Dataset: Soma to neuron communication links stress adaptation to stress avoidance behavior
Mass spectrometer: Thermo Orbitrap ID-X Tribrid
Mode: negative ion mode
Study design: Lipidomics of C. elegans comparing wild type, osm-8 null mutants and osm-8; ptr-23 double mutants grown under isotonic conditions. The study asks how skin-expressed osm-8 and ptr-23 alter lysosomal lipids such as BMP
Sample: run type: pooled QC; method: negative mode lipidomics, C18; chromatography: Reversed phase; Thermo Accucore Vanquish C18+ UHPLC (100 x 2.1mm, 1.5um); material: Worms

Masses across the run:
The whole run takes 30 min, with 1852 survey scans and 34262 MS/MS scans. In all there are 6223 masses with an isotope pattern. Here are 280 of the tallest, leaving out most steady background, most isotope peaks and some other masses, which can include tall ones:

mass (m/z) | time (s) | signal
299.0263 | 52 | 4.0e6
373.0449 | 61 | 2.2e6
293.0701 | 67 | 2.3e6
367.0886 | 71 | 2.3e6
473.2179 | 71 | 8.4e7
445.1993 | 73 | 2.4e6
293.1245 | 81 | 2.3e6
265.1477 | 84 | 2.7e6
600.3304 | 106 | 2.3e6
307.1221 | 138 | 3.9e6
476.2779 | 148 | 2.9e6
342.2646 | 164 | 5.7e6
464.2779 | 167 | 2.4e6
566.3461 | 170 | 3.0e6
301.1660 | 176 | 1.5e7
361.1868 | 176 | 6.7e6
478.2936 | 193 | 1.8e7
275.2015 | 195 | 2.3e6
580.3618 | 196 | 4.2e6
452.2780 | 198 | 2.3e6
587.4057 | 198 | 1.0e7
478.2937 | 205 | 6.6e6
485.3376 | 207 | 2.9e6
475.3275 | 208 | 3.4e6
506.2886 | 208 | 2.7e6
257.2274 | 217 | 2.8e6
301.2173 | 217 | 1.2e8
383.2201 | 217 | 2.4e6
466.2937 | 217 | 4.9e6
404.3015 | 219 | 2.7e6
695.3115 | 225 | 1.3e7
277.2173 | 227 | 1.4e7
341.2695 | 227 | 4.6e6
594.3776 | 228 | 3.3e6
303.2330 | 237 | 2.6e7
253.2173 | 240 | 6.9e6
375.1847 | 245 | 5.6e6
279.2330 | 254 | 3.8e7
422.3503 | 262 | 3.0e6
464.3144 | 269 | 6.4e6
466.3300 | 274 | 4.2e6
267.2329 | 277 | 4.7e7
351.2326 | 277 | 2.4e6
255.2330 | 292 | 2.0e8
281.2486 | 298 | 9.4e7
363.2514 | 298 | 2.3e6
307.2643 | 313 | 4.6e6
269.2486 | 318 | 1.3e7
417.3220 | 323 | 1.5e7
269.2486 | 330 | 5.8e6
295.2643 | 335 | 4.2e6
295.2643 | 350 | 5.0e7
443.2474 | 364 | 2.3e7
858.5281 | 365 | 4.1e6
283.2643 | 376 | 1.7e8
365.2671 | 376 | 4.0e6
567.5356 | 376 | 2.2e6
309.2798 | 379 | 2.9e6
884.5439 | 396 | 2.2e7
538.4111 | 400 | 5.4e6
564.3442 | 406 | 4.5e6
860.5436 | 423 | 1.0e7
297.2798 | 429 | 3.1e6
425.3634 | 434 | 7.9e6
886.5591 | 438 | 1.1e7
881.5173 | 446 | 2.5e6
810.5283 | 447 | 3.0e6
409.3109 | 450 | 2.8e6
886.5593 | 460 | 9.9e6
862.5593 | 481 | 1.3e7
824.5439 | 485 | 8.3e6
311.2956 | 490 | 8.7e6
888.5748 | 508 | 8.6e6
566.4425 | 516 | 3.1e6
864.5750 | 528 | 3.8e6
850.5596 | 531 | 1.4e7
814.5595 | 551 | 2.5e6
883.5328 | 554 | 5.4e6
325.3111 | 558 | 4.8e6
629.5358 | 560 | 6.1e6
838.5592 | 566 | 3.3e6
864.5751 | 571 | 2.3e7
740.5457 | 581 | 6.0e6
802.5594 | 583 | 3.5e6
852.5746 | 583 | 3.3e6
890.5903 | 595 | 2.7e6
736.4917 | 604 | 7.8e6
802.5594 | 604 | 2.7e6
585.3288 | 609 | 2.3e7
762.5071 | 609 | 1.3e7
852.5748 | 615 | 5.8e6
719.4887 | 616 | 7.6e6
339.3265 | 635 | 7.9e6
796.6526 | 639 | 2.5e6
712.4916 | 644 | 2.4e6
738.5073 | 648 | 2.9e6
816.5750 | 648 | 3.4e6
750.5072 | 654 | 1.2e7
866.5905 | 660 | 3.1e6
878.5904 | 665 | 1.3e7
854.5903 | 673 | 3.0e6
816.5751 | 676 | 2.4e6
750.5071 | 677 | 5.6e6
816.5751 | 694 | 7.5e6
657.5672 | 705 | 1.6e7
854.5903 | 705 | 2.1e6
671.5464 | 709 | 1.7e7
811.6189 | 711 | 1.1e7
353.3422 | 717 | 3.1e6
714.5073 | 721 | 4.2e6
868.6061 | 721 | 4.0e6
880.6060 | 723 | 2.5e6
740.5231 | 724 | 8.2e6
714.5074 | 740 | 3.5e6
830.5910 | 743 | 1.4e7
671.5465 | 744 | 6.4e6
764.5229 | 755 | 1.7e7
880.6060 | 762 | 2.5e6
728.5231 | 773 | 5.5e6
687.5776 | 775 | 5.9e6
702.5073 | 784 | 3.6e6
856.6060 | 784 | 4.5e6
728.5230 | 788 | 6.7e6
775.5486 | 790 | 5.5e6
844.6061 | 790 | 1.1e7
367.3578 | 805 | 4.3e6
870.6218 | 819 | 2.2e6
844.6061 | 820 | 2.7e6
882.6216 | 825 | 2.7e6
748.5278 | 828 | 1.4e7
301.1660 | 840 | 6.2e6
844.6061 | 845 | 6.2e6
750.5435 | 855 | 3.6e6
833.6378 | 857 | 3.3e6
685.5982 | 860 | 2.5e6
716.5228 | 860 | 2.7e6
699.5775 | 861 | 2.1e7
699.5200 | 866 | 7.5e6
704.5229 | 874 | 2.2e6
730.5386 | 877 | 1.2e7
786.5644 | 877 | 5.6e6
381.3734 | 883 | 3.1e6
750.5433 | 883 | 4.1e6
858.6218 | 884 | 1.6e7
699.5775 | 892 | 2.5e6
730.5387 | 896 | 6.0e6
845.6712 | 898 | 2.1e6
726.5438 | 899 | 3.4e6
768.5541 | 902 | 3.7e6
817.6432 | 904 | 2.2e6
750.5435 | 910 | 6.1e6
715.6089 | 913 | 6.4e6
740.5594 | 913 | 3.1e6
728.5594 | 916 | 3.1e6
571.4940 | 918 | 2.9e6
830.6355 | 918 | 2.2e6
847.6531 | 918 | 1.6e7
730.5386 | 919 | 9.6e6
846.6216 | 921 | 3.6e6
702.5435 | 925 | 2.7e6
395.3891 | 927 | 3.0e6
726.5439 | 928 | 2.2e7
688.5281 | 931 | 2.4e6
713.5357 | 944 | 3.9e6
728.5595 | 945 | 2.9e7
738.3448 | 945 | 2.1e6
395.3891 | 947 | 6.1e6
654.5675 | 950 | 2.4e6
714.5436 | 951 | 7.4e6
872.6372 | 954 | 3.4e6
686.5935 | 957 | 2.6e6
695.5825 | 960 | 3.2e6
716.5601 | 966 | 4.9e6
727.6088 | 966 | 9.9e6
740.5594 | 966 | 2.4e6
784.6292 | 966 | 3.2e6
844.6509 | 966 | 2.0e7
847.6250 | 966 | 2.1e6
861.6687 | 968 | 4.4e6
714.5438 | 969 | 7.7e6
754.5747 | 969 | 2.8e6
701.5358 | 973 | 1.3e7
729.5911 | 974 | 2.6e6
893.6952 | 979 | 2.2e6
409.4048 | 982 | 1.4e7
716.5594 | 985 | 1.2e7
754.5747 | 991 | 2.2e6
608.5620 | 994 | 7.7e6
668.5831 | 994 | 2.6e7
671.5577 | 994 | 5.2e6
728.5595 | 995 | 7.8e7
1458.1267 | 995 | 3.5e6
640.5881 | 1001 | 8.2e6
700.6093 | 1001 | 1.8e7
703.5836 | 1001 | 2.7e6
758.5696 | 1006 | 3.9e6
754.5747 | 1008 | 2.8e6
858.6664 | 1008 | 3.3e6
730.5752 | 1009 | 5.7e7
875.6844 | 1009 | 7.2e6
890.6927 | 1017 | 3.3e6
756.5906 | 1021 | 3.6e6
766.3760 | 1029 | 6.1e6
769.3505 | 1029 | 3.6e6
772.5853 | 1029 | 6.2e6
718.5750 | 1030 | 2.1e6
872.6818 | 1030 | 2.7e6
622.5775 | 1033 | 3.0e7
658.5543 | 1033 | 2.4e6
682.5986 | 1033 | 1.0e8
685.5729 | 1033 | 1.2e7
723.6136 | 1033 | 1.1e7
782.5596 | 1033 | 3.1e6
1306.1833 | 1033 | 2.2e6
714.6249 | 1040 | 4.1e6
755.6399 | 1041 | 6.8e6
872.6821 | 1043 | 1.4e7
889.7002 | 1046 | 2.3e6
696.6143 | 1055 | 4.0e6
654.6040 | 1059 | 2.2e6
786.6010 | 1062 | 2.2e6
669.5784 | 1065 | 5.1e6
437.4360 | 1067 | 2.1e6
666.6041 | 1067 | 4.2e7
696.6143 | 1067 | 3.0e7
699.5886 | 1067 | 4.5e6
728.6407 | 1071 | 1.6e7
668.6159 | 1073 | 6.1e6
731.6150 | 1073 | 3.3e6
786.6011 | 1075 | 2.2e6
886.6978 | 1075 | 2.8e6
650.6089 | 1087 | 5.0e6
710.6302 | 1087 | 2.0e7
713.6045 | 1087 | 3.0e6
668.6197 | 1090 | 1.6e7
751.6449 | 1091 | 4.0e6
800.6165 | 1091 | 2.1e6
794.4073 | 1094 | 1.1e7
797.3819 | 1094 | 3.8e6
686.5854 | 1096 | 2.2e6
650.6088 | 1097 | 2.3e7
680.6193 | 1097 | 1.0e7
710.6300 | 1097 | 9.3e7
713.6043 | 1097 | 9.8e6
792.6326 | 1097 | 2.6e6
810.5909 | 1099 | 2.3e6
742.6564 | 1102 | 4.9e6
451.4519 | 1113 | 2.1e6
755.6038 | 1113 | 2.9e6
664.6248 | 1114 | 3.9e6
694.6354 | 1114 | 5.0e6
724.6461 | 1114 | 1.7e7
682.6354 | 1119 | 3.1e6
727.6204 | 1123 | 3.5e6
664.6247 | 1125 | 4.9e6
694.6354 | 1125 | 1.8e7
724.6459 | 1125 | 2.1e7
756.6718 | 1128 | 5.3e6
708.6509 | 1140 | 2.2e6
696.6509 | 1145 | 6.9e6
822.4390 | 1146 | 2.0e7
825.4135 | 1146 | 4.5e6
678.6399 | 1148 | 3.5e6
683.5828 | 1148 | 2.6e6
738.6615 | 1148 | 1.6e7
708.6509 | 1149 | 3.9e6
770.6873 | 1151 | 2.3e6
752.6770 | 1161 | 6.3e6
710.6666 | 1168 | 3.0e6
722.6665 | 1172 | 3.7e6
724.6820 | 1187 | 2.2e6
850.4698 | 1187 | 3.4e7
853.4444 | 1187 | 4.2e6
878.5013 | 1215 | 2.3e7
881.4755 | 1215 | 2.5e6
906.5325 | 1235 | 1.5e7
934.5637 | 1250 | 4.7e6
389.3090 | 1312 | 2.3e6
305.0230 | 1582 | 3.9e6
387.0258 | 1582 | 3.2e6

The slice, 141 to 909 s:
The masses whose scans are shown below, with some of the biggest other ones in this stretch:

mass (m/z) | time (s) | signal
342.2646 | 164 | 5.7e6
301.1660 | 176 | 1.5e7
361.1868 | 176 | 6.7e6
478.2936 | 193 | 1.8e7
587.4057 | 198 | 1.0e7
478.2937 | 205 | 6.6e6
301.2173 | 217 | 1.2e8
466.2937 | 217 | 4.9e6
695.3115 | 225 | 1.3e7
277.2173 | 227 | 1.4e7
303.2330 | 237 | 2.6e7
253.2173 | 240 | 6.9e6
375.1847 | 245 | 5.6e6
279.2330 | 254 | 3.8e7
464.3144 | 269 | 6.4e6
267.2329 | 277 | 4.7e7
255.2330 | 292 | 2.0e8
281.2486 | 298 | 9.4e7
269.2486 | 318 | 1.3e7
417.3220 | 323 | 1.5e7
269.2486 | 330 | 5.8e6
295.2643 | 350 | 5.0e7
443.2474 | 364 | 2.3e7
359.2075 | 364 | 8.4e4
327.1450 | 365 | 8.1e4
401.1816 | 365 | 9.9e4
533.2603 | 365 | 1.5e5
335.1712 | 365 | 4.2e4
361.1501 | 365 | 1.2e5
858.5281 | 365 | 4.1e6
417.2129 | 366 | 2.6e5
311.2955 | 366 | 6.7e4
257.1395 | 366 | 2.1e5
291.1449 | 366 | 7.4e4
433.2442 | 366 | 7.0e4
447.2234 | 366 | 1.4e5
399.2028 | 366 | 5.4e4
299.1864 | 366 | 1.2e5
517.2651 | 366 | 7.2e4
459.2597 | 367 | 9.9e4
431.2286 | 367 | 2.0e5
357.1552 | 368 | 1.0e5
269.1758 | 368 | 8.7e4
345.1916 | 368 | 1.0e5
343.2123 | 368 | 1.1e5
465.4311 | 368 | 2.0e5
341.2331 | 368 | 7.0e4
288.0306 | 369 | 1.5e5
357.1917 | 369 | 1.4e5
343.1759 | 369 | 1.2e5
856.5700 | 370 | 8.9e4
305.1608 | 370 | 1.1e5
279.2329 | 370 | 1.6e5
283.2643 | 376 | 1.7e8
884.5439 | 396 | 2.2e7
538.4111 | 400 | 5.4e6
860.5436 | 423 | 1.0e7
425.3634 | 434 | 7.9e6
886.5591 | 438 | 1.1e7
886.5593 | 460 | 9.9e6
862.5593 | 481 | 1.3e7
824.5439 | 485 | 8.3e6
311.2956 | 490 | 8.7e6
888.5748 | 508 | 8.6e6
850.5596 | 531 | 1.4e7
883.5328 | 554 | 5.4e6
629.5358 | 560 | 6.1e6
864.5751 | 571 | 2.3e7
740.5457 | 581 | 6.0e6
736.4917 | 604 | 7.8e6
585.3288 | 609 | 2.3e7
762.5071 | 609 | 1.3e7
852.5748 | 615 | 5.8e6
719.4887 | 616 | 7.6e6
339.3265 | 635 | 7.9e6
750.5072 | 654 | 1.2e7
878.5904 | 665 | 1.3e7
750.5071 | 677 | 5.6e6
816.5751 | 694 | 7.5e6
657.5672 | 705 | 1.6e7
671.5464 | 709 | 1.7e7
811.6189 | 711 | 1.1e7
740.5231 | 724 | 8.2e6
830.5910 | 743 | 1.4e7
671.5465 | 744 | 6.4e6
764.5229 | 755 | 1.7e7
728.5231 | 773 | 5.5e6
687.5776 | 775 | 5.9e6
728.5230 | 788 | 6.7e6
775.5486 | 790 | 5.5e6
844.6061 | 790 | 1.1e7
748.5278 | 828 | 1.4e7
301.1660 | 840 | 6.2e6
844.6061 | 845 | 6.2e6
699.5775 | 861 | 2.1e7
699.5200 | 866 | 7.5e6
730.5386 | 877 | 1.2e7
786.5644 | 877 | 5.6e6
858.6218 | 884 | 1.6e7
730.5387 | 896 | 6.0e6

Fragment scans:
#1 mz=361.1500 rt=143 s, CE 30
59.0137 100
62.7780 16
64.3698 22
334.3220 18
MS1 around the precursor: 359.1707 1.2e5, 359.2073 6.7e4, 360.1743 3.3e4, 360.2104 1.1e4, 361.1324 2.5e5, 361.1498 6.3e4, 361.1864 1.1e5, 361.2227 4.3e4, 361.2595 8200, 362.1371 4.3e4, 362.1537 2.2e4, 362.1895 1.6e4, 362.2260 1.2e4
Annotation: Ion formula probably C16H25O9-. A better scan would help confirm this. The spectrum may be mixed.
Annotated peaks: m/z 59.0137 C2H3O2-

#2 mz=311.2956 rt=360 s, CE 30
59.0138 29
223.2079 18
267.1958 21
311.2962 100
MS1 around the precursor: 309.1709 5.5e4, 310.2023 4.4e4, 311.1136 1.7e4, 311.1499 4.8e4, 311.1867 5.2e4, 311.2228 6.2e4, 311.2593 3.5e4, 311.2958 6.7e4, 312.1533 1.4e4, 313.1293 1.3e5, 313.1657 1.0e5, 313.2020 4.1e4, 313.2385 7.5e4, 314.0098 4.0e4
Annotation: The ion is C20H39O2-. A better scan would help confirm this. The spectrum may be mixed.

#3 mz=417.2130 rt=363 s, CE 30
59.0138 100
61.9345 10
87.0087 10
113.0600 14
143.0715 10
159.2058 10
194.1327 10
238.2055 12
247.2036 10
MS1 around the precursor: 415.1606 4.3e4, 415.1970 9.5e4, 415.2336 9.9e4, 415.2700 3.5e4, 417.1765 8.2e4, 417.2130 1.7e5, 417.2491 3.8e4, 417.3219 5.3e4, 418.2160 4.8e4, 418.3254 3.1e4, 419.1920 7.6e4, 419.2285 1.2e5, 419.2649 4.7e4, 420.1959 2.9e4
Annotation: The ion is C20H33O9-.
Annotated peaks: m/z 143.0715 C7H11O3- | m/z 113.0600 C6H9O2- | m/z 87.0087 C3H3O3- | m/z 59.0138 C2H3O2-

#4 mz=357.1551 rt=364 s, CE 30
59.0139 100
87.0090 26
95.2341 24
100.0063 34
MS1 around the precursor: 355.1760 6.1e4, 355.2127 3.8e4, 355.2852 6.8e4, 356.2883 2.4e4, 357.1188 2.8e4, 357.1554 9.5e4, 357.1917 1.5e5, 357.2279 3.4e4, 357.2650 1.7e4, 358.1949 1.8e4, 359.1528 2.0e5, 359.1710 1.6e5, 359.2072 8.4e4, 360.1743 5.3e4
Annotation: Ion formula probably C17H25O8-. The spectrum may be mixed.
Annotated peaks: m/z 87.0090 C3H3O3- | m/z 59.0139 C2H3O2-

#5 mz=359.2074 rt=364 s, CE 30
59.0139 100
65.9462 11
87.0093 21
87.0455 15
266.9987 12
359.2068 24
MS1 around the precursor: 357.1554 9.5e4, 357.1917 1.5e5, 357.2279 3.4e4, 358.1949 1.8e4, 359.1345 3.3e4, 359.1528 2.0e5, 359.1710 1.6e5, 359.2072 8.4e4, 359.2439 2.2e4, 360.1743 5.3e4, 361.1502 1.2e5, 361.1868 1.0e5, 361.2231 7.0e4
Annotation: Ion formula probably C18H31O7-. The spectrum may be mixed.
Annotated peaks: m/z 359.2068 C18H31O7- precursor | m/z 87.0455 C4H7O2- | m/z 87.0093 C3H3O3- | m/z 59.0139 C2H3O2-

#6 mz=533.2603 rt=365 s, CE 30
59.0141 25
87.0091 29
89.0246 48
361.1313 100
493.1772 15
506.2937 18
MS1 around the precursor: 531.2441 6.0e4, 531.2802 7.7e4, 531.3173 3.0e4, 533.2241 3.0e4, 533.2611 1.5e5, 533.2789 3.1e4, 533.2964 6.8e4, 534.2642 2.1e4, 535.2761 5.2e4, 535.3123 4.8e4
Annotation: Formula: undetermined. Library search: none.

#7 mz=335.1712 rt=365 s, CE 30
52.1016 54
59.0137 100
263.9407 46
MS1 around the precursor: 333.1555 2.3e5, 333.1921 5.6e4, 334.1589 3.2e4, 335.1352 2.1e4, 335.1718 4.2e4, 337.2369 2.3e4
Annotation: The ion is C15H27O8-. Another ion of the same compound would help confirm this. Much of the strong signal is not assigned to this ion.

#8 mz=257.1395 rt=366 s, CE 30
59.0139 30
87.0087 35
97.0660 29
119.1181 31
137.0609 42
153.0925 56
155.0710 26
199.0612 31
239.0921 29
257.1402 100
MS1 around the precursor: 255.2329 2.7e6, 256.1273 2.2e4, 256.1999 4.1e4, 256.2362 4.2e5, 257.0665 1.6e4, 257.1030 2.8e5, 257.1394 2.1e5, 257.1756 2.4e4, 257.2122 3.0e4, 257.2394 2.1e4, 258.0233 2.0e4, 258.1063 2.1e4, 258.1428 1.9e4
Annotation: The ion is C13H21O5-. A better scan would help confirm this. The spectrum may be mixed.
Annotated peaks: m/z 257.1402 C13H21O5- precursor | m/z 199.0612 C9H11O5- (C4H10 lost) | m/z 155.0710 C8H11O3- | m/z 153.0925 C9H13O2- | m/z 137.0609 C8H9O2- | m/z 97.0660 C6H9O- | m/z 87.0087 C3H3O3- | m/z 59.0139 C2H3O2-

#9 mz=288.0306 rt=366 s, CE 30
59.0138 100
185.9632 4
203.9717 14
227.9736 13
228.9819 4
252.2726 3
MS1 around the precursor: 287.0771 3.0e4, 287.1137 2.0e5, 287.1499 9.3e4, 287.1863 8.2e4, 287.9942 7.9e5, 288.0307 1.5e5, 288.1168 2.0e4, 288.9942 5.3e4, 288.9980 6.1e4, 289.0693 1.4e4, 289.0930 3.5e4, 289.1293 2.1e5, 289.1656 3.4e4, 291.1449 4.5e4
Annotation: Formula candidates: C11H12Cl2N3O2- 0.37. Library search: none. The spectrum may be mixed.

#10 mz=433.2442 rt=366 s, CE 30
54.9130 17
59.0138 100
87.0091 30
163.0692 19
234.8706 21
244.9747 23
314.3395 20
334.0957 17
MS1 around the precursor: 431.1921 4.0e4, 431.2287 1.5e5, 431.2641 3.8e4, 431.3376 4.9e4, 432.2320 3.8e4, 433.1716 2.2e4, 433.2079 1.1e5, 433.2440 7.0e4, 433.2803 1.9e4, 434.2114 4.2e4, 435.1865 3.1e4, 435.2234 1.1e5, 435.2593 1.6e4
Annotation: Ion formula probably C21H37O9-. A better scan would help confirm this. The spectrum may be mixed.
Annotated peaks: m/z 87.0091 C3H3O3- | m/z 59.0138 C2H3O2-

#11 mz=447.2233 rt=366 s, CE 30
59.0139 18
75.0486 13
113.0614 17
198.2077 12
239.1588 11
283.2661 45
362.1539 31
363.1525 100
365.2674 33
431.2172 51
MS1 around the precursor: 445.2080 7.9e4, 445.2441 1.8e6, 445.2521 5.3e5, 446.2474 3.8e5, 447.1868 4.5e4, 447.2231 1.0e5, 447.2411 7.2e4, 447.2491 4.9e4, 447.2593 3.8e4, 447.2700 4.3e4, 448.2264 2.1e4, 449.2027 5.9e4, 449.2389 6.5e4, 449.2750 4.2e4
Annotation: Ion formula probably C21H35O10-. A better scan would help confirm this. Much of the strong signal is not assigned to this ion. The spectrum may be mixed.

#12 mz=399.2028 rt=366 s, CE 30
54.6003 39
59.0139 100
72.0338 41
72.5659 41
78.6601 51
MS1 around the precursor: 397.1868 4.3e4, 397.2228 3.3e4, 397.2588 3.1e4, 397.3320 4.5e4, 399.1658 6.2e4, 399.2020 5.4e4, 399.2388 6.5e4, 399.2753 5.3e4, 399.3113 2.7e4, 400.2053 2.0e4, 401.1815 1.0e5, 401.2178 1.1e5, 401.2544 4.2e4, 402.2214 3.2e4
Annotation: The ion is C20H31O8-. A better scan would help confirm this. Much of the strong signal is not assigned to this ion. The spectrum may be mixed.

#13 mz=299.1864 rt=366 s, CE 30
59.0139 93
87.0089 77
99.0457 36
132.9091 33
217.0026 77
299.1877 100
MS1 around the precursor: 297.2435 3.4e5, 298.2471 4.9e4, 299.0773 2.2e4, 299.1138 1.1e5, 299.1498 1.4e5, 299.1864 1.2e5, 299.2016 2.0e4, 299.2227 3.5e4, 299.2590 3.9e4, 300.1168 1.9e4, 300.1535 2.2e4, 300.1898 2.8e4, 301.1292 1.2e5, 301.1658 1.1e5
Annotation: Ion formula probably C16H27O5-. The spectrum may be mixed.
Annotated peaks: m/z 299.1877 C16H27O5- precursor | m/z 99.0457 C5H7O2- | m/z 87.0089 C3H3O3- | m/z 59.0139 C2H3O2-

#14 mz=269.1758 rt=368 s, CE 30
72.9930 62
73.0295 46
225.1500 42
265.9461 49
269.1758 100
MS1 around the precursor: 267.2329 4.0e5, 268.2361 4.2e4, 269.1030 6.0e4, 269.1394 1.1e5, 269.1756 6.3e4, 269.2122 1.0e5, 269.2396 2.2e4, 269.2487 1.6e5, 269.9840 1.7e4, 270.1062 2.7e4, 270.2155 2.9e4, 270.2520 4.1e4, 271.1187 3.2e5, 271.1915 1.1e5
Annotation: The ion is C15H25O4-.
Annotated peaks: m/z 269.1758 C15H25O4- precursor | m/z 225.1500 C13H21O3- (C2H4O lost) | m/z 73.0295 C3H5O2- | m/z 72.9930 C2HO3-

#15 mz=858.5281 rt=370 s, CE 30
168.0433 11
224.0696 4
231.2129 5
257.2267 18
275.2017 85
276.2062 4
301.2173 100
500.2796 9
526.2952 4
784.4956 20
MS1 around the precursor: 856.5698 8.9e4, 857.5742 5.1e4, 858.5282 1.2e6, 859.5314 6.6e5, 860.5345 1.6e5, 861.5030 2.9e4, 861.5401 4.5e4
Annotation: Lipid: PC 18:4_20:5 (C46H74NO8P, [M+CH3COO]-).
Annotated peaks: m/z 500.2796 C25H43NO7P- | m/z 301.2173 C20H29O2- | m/z 275.2017 C18H27O2- | m/z 257.2267 C19H29- | m/z 224.0696 C7H15NO5P- | m/z 168.0433 C4H11NO4P-

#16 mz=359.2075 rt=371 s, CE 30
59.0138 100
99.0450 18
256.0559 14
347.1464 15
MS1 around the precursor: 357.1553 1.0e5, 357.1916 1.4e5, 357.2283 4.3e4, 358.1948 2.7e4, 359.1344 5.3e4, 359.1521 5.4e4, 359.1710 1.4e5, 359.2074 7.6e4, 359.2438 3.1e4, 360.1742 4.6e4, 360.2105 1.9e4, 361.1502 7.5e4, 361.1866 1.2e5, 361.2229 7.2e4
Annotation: Ion formula probably C18H31O7-. The spectrum may be mixed.
Annotated peaks: m/z 99.0450 C5H7O2- | m/z 59.0138 C2H3O2-

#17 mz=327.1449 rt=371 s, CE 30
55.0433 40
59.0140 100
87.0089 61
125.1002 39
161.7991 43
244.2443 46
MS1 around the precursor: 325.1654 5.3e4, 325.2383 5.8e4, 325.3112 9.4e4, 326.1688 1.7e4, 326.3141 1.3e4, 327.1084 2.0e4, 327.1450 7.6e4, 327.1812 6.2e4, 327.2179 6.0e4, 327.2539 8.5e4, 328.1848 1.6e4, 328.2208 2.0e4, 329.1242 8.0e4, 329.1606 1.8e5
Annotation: Ion formula probably C16H23O7-. A better scan would help confirm this. The spectrum may be mixed.

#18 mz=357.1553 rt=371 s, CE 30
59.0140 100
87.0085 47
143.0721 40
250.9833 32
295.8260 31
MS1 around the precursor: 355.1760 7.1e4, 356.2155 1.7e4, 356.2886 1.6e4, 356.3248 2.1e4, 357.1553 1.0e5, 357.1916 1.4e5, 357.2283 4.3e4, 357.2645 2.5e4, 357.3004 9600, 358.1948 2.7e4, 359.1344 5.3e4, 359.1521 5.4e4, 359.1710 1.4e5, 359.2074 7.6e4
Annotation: Ion formula probably C17H25O8-. The spectrum may be mixed.
Annotated peaks: m/z 143.0721 C7H11O3- | m/z 87.0085 C3H3O3- | m/z 59.0140 C2H3O2-

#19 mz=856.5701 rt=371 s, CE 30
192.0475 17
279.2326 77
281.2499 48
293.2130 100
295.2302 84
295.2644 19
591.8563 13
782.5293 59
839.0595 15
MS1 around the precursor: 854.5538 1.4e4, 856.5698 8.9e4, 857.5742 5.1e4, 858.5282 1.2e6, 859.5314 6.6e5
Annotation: [M+CH3COO]- of PC 36:4;O, C44H80NO9P.
Annotated peaks: m/z 295.2644 C19H35O2- | m/z 295.2302 C21H29N-• | m/z 293.2130 C18H29O3- | m/z 279.2326 C18H31O2-

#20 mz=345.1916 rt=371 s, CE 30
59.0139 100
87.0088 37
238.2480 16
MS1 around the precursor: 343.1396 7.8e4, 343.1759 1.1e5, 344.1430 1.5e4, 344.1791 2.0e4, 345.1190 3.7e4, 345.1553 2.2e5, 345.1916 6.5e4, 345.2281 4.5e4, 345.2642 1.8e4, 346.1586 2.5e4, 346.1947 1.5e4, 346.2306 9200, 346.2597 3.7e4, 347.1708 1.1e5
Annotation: Ion formula probably C17H29O7-. The spectrum may be mixed.
Annotated peaks: m/z 87.0088 C3H3O3- | m/z 59.0139 C2H3O2-

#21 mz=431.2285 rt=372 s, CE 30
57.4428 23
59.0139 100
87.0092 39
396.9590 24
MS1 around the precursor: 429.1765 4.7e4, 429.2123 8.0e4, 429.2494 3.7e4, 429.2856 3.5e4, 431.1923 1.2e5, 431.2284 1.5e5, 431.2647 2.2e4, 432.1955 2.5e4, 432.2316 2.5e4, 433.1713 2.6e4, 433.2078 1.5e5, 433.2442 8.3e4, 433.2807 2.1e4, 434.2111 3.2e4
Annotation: The ion is C21H35O9-. A better scan would help confirm this.
Annotated peaks: m/z 87.0092 C3H3O3- | m/z 59.0139 C2H3O2-

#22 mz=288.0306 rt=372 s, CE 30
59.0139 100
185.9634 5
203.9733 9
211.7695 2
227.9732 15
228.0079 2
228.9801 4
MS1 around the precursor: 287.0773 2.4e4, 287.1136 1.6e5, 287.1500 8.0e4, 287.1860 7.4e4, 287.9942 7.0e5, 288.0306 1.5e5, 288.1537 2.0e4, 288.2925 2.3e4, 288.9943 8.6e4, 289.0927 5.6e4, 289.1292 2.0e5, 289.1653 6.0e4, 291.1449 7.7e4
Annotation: Formula candidates: C11H12Cl2N3O2- 0.58. Top candidate: [M-H]- of C11H13Cl2N3O2. Assuming C11H12Cl2N3O2-: peaks explained: 227.9732 C8H4Cl2N3O-, 203.9733 C6H4Cl2N3O-, 185.9634 C6H2Cl2N3-, 59.0139 C2H3O2-. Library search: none. The spectrum may be mixed.

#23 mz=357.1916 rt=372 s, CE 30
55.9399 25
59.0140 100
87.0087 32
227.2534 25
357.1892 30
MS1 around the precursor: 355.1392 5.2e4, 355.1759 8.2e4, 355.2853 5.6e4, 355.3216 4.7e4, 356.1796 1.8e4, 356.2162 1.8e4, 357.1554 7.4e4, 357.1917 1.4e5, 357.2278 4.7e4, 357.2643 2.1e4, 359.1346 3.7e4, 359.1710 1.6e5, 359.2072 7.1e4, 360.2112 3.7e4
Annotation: Ion formula probably C18H29O7-. The spectrum may be mixed.
Annotated peaks: m/z 357.1892 C18H29O7- precursor | m/z 87.0087 C3H3O3- | m/z 59.0140 C2H3O2-

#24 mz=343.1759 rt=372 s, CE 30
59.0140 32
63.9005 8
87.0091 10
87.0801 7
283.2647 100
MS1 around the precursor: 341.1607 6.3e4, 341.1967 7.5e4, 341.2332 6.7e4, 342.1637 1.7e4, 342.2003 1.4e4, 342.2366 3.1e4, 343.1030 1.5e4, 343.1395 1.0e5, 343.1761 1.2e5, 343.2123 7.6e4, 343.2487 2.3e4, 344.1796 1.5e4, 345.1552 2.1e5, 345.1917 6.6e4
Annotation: The ion is C17H27O7-. A better scan would help confirm this. Much of the strong signal is not assigned to this ion. The spectrum may be mixed.

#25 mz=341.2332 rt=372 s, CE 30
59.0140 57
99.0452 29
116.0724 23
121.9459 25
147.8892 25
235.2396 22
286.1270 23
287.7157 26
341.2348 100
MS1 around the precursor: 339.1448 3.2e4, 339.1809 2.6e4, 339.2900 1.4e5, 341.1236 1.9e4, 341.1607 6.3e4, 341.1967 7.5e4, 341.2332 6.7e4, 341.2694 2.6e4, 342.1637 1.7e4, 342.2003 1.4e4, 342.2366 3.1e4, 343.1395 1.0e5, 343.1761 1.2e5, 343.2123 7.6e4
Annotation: The ion is C19H33O5-. A better scan would help confirm this. The spectrum may be mixed.

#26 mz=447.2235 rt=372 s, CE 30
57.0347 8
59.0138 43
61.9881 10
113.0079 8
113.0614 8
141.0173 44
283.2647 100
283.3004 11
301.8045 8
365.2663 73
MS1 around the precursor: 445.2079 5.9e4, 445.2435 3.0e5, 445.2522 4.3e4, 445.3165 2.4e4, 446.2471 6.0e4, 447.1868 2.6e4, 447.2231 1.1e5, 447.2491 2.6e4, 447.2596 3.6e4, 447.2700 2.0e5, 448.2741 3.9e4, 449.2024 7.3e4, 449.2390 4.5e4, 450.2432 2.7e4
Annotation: Ion formula probably C21H35O10-. Another ion of the same compound would help confirm this. The spectrum may be mixed.
Annotated peaks: m/z 113.0614 C6H9O2- | m/z 59.0138 C2H3O2- | m/z 57.0347 C3H5O-

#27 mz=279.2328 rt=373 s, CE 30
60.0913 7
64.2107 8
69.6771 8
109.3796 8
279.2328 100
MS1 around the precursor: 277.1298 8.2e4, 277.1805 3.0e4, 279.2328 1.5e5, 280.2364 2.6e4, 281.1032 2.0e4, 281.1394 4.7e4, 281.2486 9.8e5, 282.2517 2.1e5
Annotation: The ion is C18H31O2-. Another ion of the same compound would help confirm this.

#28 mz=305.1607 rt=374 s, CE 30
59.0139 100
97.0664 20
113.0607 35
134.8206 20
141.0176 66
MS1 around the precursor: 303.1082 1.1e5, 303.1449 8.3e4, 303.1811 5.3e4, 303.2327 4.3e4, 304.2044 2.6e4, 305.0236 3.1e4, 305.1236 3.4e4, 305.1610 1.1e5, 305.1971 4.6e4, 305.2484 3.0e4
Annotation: Ion formula probably C14H25O7-. A better scan would help confirm this. The spectrum may be mixed.
Annotated peaks: m/z 113.0607 C6H9O2- | m/z 97.0664 C6H9O- | m/z 59.0139 C2H3O2-

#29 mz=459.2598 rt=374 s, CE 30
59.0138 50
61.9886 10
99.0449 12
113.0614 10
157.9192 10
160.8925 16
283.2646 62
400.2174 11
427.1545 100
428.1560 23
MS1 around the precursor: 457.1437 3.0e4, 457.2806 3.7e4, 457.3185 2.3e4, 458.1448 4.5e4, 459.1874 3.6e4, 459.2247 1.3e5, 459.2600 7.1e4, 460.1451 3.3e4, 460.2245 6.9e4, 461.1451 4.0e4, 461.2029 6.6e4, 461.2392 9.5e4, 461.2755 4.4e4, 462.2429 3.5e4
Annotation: Ion formula probably C23H39O9-. A better scan would help confirm this. The spectrum may be mixed.

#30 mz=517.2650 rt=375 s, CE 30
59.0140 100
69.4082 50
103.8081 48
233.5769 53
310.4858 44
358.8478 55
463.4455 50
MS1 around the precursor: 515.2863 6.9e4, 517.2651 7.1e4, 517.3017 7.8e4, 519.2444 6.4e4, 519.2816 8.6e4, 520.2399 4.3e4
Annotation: Ion formula probably C25H41O11-. A better scan would help confirm this. Much of the strong signal is not assigned to this ion. The spectrum may be mixed.

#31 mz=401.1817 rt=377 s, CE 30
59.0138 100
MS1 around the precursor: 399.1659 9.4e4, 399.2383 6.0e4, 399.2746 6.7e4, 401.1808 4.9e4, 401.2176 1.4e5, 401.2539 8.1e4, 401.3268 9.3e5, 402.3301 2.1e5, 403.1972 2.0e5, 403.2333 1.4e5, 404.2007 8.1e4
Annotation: Ion formula probably C19H29O9-. A better scan would help confirm this. The spectrum may be mixed.
Annotated peaks: m/z 59.0138 C2H3O2-

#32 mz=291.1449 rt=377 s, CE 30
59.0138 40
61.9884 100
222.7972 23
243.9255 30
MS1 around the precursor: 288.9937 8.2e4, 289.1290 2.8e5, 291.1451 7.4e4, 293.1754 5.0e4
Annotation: The ion is C13H23O7-. Another ion of the same compound would help confirm this. Much of the strong signal is not assigned to this ion.

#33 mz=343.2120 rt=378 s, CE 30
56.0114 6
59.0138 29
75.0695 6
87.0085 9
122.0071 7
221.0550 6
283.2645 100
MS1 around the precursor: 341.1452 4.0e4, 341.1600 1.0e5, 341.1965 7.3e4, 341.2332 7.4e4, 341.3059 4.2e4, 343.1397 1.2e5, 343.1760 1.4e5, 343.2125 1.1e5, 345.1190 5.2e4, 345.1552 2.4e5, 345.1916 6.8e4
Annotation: The ion is C18H31O6-. A better scan would help confirm this. Much of the strong signal is not assigned to this ion. The spectrum may be mixed.

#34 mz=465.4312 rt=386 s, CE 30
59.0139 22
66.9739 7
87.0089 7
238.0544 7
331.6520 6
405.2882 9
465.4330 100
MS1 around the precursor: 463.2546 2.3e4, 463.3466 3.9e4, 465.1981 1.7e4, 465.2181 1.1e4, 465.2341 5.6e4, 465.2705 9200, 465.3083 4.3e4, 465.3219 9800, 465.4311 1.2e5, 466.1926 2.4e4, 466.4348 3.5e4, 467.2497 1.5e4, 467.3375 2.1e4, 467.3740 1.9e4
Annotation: Ion formula probably C30H57O3-. A better scan would help confirm this. The spectrum may be mixed.
Annotated peaks: m/z 465.4330 C30H57O3- precursor | m/z 87.0089 C3H3O3- | m/z 59.0139 C2H3O2-

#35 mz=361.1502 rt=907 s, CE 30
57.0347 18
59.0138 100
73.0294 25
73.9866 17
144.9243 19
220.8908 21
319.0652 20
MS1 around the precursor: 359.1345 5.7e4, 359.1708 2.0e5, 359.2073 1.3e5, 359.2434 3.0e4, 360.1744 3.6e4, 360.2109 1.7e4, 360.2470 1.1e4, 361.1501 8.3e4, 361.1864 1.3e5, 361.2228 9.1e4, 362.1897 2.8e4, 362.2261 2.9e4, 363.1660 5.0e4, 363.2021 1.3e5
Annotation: Ion formula probably C16H25O9-. The spectrum may be mixed.
Annotated peaks: m/z 73.0294 C3H5O2- | m/z 59.0138 C2H3O2- | m/z 57.0347 C3H5O-

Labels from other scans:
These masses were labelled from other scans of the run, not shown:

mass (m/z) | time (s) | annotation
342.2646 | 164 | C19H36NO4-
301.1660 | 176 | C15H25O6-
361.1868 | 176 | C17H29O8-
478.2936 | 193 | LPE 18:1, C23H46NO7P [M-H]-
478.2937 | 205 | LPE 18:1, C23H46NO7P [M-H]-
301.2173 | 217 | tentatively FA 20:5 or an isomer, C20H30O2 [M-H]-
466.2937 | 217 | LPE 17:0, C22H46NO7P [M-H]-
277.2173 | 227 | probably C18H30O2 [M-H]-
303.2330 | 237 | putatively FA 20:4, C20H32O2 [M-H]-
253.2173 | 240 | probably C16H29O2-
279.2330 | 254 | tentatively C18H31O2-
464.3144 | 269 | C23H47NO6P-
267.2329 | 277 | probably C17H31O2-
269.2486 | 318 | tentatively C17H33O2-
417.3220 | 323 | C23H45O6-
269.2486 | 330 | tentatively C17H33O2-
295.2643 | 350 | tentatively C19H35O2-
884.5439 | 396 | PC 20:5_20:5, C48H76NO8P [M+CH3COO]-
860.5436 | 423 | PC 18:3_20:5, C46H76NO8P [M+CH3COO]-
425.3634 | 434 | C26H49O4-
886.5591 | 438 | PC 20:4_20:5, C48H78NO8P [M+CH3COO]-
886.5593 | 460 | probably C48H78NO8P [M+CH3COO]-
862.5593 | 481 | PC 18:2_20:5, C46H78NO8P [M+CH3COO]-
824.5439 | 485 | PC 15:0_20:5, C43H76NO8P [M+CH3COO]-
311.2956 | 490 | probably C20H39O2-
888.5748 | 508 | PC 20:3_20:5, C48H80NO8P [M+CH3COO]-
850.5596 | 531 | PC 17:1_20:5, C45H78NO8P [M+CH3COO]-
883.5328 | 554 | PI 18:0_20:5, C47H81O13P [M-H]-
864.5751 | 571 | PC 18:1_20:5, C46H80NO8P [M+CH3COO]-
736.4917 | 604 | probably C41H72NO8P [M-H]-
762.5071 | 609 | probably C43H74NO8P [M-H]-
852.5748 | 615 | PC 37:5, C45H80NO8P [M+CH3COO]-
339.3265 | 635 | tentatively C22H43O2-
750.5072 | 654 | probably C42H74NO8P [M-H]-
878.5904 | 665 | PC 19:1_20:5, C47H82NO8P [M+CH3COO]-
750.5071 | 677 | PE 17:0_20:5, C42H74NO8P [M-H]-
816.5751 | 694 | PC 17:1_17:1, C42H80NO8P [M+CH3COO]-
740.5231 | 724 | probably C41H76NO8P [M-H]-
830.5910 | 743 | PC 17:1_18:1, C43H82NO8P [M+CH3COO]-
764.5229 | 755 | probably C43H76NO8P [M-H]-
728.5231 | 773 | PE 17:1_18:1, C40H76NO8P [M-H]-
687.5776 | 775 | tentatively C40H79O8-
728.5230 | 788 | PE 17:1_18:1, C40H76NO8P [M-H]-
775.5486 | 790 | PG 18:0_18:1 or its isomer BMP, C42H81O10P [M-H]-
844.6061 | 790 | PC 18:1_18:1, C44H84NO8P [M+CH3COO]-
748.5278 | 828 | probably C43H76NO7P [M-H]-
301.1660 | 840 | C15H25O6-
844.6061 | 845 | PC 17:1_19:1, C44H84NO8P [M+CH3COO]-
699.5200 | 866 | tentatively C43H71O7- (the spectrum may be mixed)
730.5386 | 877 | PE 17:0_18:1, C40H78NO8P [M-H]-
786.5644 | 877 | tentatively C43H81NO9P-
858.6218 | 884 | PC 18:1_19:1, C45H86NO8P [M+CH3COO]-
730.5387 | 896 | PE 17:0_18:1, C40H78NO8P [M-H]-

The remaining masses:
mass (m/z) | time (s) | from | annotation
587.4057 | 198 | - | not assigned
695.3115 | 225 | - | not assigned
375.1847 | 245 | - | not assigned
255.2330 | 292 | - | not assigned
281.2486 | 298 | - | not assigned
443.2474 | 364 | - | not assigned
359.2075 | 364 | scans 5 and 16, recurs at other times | tentatively C18H31O7- (the spectrum may be mixed) (perhaps background, or a peak's tail)
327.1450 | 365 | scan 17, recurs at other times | tentatively C16H23O7- (the spectrum may be mixed) (perhaps background, or a peak's tail)
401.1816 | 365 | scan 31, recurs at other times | tentatively C19H29O9- (the spectrum may be mixed) (perhaps background, or a peak's tail)
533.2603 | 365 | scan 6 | not assigned
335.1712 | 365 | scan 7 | probably C15H27O8- (the spectrum may be mixed)
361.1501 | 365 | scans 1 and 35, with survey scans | probably an isotope peak of 359.1524, and not the ion that its scan alone suggests
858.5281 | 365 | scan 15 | PC 18:4_20:5, C46H74NO8P [M+CH3COO]-
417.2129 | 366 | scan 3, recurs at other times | C20H33O9- (perhaps background, or a peak's tail)
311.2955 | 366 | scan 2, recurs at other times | probably C20H39O2- (the spectrum may be mixed) (perhaps background, or a peak's tail)
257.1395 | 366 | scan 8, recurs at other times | probably C13H21O5- (the spectrum may be mixed) (perhaps background, or a peak's tail)
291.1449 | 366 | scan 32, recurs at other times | probably C13H23O7- (the spectrum may be mixed) (perhaps background, or a peak's tail)
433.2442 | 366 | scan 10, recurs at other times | tentatively C21H37O9- (the spectrum may be mixed) (perhaps background, or a peak's tail)
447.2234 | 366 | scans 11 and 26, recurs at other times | tentatively C21H35O10- (the spectrum may be mixed) (perhaps background, or a peak's tail)
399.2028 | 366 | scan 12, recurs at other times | probably C20H31O8- (the spectrum may be mixed) (perhaps background, or a peak's tail)
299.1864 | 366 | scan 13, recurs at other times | tentatively C16H27O5- (the spectrum may be mixed) (perhaps background, or a peak's tail)
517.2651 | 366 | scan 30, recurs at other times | tentatively C25H41O11- (the spectrum may be mixed) (perhaps background, or a peak's tail)
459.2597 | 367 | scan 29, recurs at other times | tentatively C23H39O9- (the spectrum may be mixed) (perhaps background, or a peak's tail)
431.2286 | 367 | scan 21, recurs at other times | probably C21H35O9- (perhaps background, or a peak's tail)
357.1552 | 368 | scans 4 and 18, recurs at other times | tentatively C17H25O8- (the spectrum may be mixed) (perhaps background, or a peak's tail)
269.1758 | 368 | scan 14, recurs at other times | C15H25O4- (perhaps background, or a peak's tail)
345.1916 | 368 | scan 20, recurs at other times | tentatively C17H29O7- (the spectrum may be mixed) (perhaps background, or a peak's tail)
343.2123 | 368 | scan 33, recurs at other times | probably C18H31O6- (the spectrum may be mixed) (perhaps background, or a peak's tail)
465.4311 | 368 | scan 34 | tentatively C30H57O3- (the spectrum may be mixed)
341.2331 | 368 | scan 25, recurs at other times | probably C19H33O5- (the spectrum may be mixed) (perhaps background, or a peak's tail)
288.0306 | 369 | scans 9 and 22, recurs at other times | not assigned (perhaps background, or a peak's tail)
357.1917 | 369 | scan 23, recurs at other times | tentatively C18H29O7- (the spectrum may be mixed) (perhaps background, or a peak's tail)
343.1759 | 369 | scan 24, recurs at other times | probably C17H27O7- (the spectrum may be mixed) (perhaps background, or a peak's tail)
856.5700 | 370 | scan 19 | PC 36:4;O, C44H80NO9P [M+CH3COO]-
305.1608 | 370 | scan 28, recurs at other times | tentatively C14H25O7- (the spectrum may be mixed) (perhaps background, or a peak's tail)
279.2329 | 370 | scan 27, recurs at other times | probably C18H31O2- (perhaps background, or a peak's tail)
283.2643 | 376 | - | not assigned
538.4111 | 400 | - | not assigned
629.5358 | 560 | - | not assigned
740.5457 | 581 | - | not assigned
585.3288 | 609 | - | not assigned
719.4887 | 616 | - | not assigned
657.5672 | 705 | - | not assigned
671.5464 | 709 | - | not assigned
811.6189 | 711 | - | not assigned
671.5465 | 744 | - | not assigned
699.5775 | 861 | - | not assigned